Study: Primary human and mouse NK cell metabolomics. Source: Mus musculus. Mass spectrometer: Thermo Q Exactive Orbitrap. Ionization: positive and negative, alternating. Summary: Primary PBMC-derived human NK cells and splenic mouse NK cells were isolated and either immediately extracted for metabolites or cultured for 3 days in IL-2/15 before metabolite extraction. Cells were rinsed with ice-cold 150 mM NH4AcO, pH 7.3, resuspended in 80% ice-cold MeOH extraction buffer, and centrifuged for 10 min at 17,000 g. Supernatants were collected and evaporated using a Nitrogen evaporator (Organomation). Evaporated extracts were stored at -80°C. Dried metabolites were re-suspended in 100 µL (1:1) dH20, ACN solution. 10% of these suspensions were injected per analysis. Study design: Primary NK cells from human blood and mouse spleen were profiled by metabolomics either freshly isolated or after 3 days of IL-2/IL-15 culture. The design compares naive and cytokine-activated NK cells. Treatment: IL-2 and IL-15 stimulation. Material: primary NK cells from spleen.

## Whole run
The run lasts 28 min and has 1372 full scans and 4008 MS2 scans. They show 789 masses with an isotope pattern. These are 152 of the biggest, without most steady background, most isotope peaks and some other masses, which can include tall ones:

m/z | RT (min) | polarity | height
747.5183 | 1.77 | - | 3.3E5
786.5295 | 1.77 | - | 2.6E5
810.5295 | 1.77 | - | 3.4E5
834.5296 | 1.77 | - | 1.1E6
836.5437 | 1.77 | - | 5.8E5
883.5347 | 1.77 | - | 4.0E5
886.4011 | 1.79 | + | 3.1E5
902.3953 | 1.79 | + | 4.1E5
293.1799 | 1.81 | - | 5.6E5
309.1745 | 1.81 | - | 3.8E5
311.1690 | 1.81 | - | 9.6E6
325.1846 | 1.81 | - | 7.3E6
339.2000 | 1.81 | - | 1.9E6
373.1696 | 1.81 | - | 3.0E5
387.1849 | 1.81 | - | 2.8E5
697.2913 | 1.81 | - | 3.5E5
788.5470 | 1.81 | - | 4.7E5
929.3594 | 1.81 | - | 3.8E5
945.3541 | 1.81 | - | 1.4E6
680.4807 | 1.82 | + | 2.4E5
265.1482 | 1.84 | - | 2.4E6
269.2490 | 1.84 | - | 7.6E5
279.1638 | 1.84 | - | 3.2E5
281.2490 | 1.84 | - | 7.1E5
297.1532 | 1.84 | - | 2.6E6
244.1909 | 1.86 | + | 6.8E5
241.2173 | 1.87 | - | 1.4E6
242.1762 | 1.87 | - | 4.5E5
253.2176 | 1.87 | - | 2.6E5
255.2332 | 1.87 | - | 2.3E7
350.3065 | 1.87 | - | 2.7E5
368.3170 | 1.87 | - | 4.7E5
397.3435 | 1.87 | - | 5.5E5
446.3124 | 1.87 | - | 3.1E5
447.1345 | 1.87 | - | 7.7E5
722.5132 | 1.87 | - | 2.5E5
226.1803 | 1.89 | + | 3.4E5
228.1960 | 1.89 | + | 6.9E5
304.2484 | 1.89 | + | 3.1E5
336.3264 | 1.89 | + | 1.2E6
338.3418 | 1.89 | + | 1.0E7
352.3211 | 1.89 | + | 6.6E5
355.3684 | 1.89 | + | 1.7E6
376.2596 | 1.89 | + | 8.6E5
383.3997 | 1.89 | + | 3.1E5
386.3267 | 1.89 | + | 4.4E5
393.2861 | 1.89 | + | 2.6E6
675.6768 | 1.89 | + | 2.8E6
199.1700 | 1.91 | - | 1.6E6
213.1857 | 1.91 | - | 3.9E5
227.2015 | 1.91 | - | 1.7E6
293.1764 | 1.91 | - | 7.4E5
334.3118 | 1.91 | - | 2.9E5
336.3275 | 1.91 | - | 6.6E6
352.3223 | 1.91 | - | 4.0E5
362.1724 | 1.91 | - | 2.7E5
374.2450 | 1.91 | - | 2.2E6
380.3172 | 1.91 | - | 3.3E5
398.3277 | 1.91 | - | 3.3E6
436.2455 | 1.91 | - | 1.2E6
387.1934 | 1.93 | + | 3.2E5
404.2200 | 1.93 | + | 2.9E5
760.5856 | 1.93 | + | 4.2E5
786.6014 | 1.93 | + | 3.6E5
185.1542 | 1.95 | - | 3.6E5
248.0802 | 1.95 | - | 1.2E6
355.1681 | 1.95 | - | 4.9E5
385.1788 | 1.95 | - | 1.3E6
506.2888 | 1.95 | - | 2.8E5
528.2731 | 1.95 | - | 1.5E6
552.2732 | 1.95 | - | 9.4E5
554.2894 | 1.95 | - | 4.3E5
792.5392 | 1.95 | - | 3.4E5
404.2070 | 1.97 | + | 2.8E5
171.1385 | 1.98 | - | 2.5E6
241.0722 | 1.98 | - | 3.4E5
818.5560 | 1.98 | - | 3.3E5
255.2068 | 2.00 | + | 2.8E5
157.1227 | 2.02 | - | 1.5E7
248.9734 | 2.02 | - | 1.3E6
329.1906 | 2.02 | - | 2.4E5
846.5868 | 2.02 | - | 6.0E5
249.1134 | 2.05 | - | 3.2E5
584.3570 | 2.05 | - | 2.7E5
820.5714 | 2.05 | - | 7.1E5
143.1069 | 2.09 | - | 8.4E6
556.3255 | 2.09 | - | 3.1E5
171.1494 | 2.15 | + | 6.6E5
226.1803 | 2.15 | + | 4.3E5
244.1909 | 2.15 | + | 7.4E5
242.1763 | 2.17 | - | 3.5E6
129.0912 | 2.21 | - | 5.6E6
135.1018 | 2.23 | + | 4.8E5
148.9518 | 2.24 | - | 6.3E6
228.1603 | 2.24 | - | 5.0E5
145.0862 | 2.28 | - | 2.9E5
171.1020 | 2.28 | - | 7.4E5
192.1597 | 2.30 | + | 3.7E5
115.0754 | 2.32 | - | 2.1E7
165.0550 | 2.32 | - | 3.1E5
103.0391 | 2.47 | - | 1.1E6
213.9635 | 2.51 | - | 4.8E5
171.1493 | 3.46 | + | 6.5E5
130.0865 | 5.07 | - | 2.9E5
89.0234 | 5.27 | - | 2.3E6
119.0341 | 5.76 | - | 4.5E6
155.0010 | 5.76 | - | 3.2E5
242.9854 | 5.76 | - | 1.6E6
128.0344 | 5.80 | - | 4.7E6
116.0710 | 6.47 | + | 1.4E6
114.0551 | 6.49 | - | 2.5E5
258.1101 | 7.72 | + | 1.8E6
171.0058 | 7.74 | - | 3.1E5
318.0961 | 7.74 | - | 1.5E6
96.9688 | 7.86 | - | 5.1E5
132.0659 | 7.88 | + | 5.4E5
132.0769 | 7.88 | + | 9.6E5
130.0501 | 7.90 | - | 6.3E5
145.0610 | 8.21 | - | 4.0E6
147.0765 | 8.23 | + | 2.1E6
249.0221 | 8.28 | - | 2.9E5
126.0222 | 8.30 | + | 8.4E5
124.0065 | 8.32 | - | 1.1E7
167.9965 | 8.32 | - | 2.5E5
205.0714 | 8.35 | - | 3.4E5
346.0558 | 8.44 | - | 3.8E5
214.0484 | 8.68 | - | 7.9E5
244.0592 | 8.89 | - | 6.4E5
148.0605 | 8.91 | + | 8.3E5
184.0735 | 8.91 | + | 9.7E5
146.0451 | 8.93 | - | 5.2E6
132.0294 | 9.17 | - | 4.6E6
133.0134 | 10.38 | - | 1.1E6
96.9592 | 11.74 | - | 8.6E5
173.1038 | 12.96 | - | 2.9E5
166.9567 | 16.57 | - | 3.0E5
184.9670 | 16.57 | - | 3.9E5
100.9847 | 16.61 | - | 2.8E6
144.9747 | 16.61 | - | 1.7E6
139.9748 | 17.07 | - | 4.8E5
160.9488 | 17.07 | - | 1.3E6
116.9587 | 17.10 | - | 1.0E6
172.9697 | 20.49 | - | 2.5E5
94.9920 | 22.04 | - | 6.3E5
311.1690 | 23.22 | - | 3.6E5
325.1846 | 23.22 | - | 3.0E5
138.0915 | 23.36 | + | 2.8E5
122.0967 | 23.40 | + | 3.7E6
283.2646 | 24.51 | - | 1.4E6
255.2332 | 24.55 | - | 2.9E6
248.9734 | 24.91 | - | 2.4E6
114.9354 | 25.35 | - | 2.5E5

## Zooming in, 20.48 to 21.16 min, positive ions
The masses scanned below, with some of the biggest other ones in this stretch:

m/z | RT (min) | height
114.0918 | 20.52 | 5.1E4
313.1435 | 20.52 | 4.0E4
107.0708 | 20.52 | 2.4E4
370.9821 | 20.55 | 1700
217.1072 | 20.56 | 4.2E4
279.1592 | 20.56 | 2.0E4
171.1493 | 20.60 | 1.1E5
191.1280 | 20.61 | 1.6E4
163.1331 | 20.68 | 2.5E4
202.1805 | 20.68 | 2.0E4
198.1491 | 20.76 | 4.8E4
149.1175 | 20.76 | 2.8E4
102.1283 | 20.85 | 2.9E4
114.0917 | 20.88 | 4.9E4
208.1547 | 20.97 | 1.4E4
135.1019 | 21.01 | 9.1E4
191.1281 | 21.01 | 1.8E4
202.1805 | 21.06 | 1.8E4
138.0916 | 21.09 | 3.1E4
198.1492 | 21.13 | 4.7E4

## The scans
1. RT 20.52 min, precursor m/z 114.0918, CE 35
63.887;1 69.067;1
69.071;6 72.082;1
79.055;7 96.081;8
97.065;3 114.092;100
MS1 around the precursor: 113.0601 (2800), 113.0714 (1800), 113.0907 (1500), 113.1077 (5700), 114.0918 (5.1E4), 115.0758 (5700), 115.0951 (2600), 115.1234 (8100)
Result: The ion is C6H12NO+. Estimated probability 1.00. Class: Lactams.
Peak assignments: 69.071: C5H9+ loss of CH3NO | 72.082: C4H10N+ loss of C2H2O | 79.055: C6H7+ loss of H2O + NH3 | 96.081: C6H10N+ loss of H2O | 97.065: C6H9O+ loss of NH3 | 114.092: C6H12NO+ (precursor)

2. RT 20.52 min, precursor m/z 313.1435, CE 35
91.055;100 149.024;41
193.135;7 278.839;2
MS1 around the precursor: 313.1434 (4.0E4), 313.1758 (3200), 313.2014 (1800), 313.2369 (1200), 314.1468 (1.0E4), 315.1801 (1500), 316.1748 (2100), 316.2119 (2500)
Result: Likely Benzyl butyl phthalate, CCCCOC(=O)c1ccccc1C(=O)OCc1ccccc1 or a close isomer (C19H20O4, [M+H]+). Estimated probability 0.86. Class: Benzene and substituted derivatives.
Peak assignments: 91.055: C7H7+ | 149.024: C8H5O3+

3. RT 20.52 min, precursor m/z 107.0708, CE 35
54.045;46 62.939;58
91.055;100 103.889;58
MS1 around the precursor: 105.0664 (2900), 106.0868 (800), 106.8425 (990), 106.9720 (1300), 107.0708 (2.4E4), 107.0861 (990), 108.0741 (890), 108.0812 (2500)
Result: Ion formula probably C4H11O3+. Much of the strong signal is not assigned to this ion.

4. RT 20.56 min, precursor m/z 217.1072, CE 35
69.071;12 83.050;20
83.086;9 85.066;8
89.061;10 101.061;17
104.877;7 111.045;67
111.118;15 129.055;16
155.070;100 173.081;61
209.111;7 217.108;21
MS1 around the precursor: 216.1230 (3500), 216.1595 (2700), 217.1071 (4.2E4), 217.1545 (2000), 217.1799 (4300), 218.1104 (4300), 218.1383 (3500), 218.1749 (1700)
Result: [M+H]+ of C10H16O5; a weak lead is Lactone G (AA-DEG), O=C1CCCCC(=O)OCCOCCO1 or something close to it. Estimated probability 0.61.
Chance of each structure for C10H16O5 [M+H]+: Lactone G (AA-DEG), O=C1CCCCC(=O)OCCOCCO1: 0.30 | not listed: 0.70
Peak assignments: 69.071: C5H9+ | 83.050: C5H7O+ | 83.086: C6H11+ | 85.066: C5H9O+ | 89.061: C4H9O2+ | 101.061: C5H9O2+ | 111.045: C6H7O2+ | 111.118: C8H15+ | 129.055: C6H9O3+ loss of C4H8O2 | 155.070: C8H11O3+ loss of C2H6O2 | 173.081: C8H13O4+ loss of C2H4O | 217.108: C10H17O5+ (precursor)

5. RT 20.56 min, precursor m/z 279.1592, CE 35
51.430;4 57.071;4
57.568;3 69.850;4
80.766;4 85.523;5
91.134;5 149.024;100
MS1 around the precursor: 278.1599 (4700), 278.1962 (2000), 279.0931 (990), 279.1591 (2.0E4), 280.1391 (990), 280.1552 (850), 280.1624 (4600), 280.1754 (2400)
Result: The ion is C16H23O4+. Estimated probability 0.93. Class: Benzene and substituted derivatives. This scan alone may not settle the call.
Chance of each structure for C16H22O4 [M+H]+: Dibutyl phthalate, CCCCOC(=O)c1ccccc1C(=O)OCCCC: 0.24 | Diisobutyl phthalate, CC(C)COC(=O)c1ccccc1C(=O)OCC(C)C: 0.06 | Octyl hydrogen phthalate, CCCCCCCCOC(=O)c1ccccc1C(=O)O: 0.04 | MEHP, CCCCC(CC)COC(=O)c1ccccc1C(=O)O: 0.03 | not listed: 0.63
Peak assignments: 149.024: C8H5O3+

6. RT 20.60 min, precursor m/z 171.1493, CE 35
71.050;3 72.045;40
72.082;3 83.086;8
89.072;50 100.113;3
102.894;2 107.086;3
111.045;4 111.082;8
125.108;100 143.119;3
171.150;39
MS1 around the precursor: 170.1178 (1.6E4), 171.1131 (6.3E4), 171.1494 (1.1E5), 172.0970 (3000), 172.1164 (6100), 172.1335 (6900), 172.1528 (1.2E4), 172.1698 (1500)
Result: Likely formula C9H18N2O ([M+H]+, ion C9H19N2O+). Estimated probability 0.79.
Peak assignments: 72.045: C3H6NO+ loss of C6H13N | 83.086: C6H11+ loss of C3H8N2O | 89.072: C3H9N2O+ loss of C6H10 | 111.082: C7H11O+ loss of C2H8N2 | 125.108: C7H13N2+ loss of C2H6O | 171.150: C9H19N2O+ (precursor)

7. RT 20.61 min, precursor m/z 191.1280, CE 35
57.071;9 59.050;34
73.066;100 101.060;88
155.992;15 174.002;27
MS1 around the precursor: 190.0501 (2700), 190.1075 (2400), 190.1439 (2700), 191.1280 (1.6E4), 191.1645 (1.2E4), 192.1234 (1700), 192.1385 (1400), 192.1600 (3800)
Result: Likely formula C9H18O4 ([M+H]+, ion C9H19O4+). Estimated probability 0.89.
Peak assignments: 57.071: C4H9+ | 59.050: C3H7O+ | 73.066: C4H9O+ | 101.060: C5H9O2+ loss of C4H10O2

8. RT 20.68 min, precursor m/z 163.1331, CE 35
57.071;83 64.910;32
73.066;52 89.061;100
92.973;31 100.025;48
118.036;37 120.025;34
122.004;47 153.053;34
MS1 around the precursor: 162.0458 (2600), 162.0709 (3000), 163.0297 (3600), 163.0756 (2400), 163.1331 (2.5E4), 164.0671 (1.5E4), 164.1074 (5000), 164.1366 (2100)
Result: Likely formula C8H18O3 ([M+H]+, ion C8H19O3+).

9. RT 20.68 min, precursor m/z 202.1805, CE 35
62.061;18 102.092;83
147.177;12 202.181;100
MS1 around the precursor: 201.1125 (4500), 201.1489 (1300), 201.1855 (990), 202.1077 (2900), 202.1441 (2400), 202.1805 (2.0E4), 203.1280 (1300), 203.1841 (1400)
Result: The ion is C11H24NO2+. Estimated probability 0.97.
Chance of each structure for C11H23NO2 [M+H]+: 4-Hydroxy-1-(2-hydroxyethyl)-2,2,6,6-tetramethylpiperidine, CC1(C)CC(O)CC(C)(C)N1CCO: 0.40 | not listed: 0.60
Peak assignments: 62.061: C2H8NO+ | 102.092: C5H12NO+ | 202.181: C11H24NO2+ (precursor)

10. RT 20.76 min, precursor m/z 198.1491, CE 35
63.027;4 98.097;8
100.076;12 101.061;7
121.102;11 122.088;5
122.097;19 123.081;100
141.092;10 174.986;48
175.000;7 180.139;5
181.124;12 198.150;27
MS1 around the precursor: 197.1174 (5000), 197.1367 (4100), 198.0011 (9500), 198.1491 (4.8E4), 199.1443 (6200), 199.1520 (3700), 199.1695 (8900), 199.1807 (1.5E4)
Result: Likely formula C11H19NO2 ([M+H]+, ion C11H20NO2+). Estimated probability 0.85.
Peak assignments: 98.097: C6H12N+ | 100.076: C5H10NO+ loss of C6H10O | 101.061: C5H9O2+ loss of C6H11N | 121.102: C9H13+ loss of C2H7NO2 | 122.097: C8H12N+ loss of C3H8O2 | 123.081: C8H11O+ loss of C3H9NO | 141.092: C8H13O2+ loss of C3H7N | 180.139: C11H18NO+ loss of H2O | 181.124: C11H17O2+ loss of NH3 | 198.150: C11H20NO2+ (precursor)

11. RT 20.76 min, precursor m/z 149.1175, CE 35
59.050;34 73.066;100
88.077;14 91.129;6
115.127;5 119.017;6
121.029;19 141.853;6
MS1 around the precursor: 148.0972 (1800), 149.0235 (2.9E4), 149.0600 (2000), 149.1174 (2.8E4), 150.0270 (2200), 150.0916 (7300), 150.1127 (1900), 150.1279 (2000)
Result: Ion formula probably C7H17O3+. The call may need more than this one scan. Estimated probability 0.82. The spectrum may be mixed.
Chance of each structure for C7H16O3 [M+H]+: 1-(1-methoxypropan-2-yloxy)propan-2-ol, COCC(C)OCC(C)O: 0.15 | not listed: 0.85
Peak assignments: 59.050: C3H7O+ loss of C4H10O2 | 73.066: C4H9O+ loss of C3H8O2

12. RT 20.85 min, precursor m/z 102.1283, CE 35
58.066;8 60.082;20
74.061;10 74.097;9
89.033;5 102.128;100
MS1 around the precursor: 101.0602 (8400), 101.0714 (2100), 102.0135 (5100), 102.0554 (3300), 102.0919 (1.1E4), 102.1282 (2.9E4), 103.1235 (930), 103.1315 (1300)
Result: The ion is C6H16N+. Estimated probability 0.98. Class: Organonitrogen compounds.
Peak assignments: 58.066: C3H8N+ loss of C3H8 | 60.082: C3H10N+ loss of C3H6 | 74.097: C4H12N+ loss of C2H4 | 102.128: C6H16N+ (precursor)

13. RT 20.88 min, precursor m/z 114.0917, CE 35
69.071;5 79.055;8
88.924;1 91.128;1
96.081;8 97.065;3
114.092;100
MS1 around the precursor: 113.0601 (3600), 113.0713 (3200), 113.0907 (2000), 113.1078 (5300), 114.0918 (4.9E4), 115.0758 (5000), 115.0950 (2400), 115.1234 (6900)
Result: The ion is C6H12NO+. Estimated probability 1.00.
Peak assignments: 69.071: C5H9+ loss of CH3NO | 79.055: C6H7+ loss of H2O + NH3 | 96.081: C6H10N+ loss of H2O | 97.065: C6H9O+ loss of NH3 | 114.092: C6H12NO+ (precursor)

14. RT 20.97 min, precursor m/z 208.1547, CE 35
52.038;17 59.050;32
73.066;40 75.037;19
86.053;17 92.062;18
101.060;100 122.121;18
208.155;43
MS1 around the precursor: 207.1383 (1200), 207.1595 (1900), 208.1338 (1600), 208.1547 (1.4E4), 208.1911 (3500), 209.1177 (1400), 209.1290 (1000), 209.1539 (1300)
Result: Ion formula probably C9H22NO4+. Estimated probability 0.65.
Peak assignments: 59.050: C3H7O+ | 73.066: C4H9O+ | 101.060: C5H9O2+ | 208.155: C9H22NO4+ (precursor)

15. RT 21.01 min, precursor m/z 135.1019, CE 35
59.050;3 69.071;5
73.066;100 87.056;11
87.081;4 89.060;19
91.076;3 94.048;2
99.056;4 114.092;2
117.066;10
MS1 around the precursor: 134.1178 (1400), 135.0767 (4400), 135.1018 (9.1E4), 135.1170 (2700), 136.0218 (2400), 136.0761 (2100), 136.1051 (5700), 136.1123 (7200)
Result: [M+H]+ of C6H14O3; a weak lead is 2-(2-Ethoxyethoxy)ethanol, CCOCCOCCO or something close to it. Estimated probability 0.52. Class: Organooxygen compounds.
Chance of each structure for C6H14O3 [M+H]+: 2-(2-Ethoxyethoxy)ethanol, CCOCCOCCO: 0.46 | not listed: 0.54
Peak assignments: 69.071: C5H9+ | 73.066: C4H9O+ loss of C2H6O2 | 89.060: C4H9O2+ loss of C2H6O

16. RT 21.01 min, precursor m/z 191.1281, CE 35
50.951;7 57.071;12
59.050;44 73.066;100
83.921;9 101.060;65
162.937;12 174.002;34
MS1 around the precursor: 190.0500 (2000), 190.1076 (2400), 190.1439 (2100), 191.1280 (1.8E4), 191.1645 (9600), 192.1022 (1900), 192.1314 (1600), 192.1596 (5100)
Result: Likely formula C9H18O4 ([M+H]+, ion C9H19O4+). Estimated probability 0.89.
Peak assignments: 57.071: C4H9+ | 59.050: C3H7O+ | 73.066: C4H9O+ | 101.060: C5H9O2+ loss of C4H10O2

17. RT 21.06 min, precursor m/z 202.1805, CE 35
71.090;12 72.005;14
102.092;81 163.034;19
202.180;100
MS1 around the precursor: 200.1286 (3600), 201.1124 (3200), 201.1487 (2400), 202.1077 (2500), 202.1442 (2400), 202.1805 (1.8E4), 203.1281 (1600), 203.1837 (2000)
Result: The ion is C11H24NO2+. Estimated probability 0.93.
Peak assignments: 102.092: C5H12NO+ | 202.180: C11H24NO2+ (precursor)

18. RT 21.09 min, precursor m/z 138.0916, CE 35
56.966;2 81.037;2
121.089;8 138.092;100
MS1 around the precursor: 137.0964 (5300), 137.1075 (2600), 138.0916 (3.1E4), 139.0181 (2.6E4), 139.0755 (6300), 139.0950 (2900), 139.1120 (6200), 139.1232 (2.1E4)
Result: The ion is C8H12NO+. Estimated probability 0.93.

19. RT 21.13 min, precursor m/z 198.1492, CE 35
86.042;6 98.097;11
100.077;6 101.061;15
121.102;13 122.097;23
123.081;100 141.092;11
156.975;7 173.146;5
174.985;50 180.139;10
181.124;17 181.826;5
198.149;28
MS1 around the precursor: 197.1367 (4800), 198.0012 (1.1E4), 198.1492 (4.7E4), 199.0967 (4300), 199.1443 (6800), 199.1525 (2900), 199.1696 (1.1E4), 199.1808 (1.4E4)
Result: The ion is C11H20NO2+. Estimated probability 0.99.
Peak assignments: 98.097: C6H12N+ | 100.077: C5H10NO+ loss of C6H10O | 101.061: C5H9O2+ loss of C6H11N | 121.102: C9H13+ loss of C2H7NO2 | 122.097: C8H12N+ loss of C3H8O2 | 123.081: C8H11O+ loss of C3H9NO | 141.092: C8H13O2+ loss of C3H7N | 180.139: C11H18NO+ loss of H2O | 181.124: C11H17O2+ loss of NH3 | 198.149: C11H20NO2+ (precursor)

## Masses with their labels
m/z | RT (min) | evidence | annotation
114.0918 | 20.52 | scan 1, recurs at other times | C6H12NO+ (perhaps background, or a peak's tail)
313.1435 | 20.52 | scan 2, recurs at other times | likely Benzyl butyl phthalate or an isomer, C19H20O4 [M+H]+, usually a lab contaminant (perhaps background, or a peak's tail)
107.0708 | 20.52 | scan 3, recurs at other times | tentatively C4H11O3+ (the spectrum may be mixed) (perhaps background, or a peak's tail)
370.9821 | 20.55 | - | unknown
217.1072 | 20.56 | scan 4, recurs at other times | tentatively Lactone G (AA-DEG) or an isomer, C10H16O5 [M+H]+, usually a lab contaminant (perhaps background, or a peak's tail)
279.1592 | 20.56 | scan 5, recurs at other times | probably C16H23O4+ (perhaps background, or a peak's tail)
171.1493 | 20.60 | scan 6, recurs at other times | probably C9H18N2O [M+H]+ (perhaps background, or a peak's tail)
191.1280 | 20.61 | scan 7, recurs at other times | probably C9H18O4 [M+H]+ (perhaps background, or a peak's tail)
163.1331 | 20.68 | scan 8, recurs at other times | probably C8H18O3 [M+H]+ (perhaps background, or a peak's tail)
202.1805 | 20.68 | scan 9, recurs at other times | C11H24NO2+ (perhaps background, or a peak's tail)
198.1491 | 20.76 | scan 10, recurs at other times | probably C11H19NO2 [M+H]+ (perhaps background, or a peak's tail)
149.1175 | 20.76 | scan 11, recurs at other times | tentatively C7H17O3+ (the spectrum may be mixed) (perhaps background, or a peak's tail)
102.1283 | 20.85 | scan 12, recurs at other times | C6H16N+ (perhaps background, or a peak's tail)
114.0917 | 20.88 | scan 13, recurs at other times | C6H12NO+ (perhaps background, or a peak's tail)
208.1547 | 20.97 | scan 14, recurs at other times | tentatively C9H22NO4+ (perhaps background, or a peak's tail)
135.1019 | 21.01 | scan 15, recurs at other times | tentatively 2-(2-Ethoxyethoxy)ethanol or an isomer, C6H14O3 [M+H]+, usually a lab contaminant (perhaps background, or a peak's tail)
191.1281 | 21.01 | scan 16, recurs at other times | probably C9H18O4 [M+H]+ (perhaps background, or a peak's tail)
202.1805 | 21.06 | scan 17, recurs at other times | C11H24NO2+ (perhaps background, or a peak's tail)
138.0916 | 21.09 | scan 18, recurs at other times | C8H12NO+ (perhaps background, or a peak's tail)
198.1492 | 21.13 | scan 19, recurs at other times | C11H20NO2+ (perhaps background, or a peak's tail)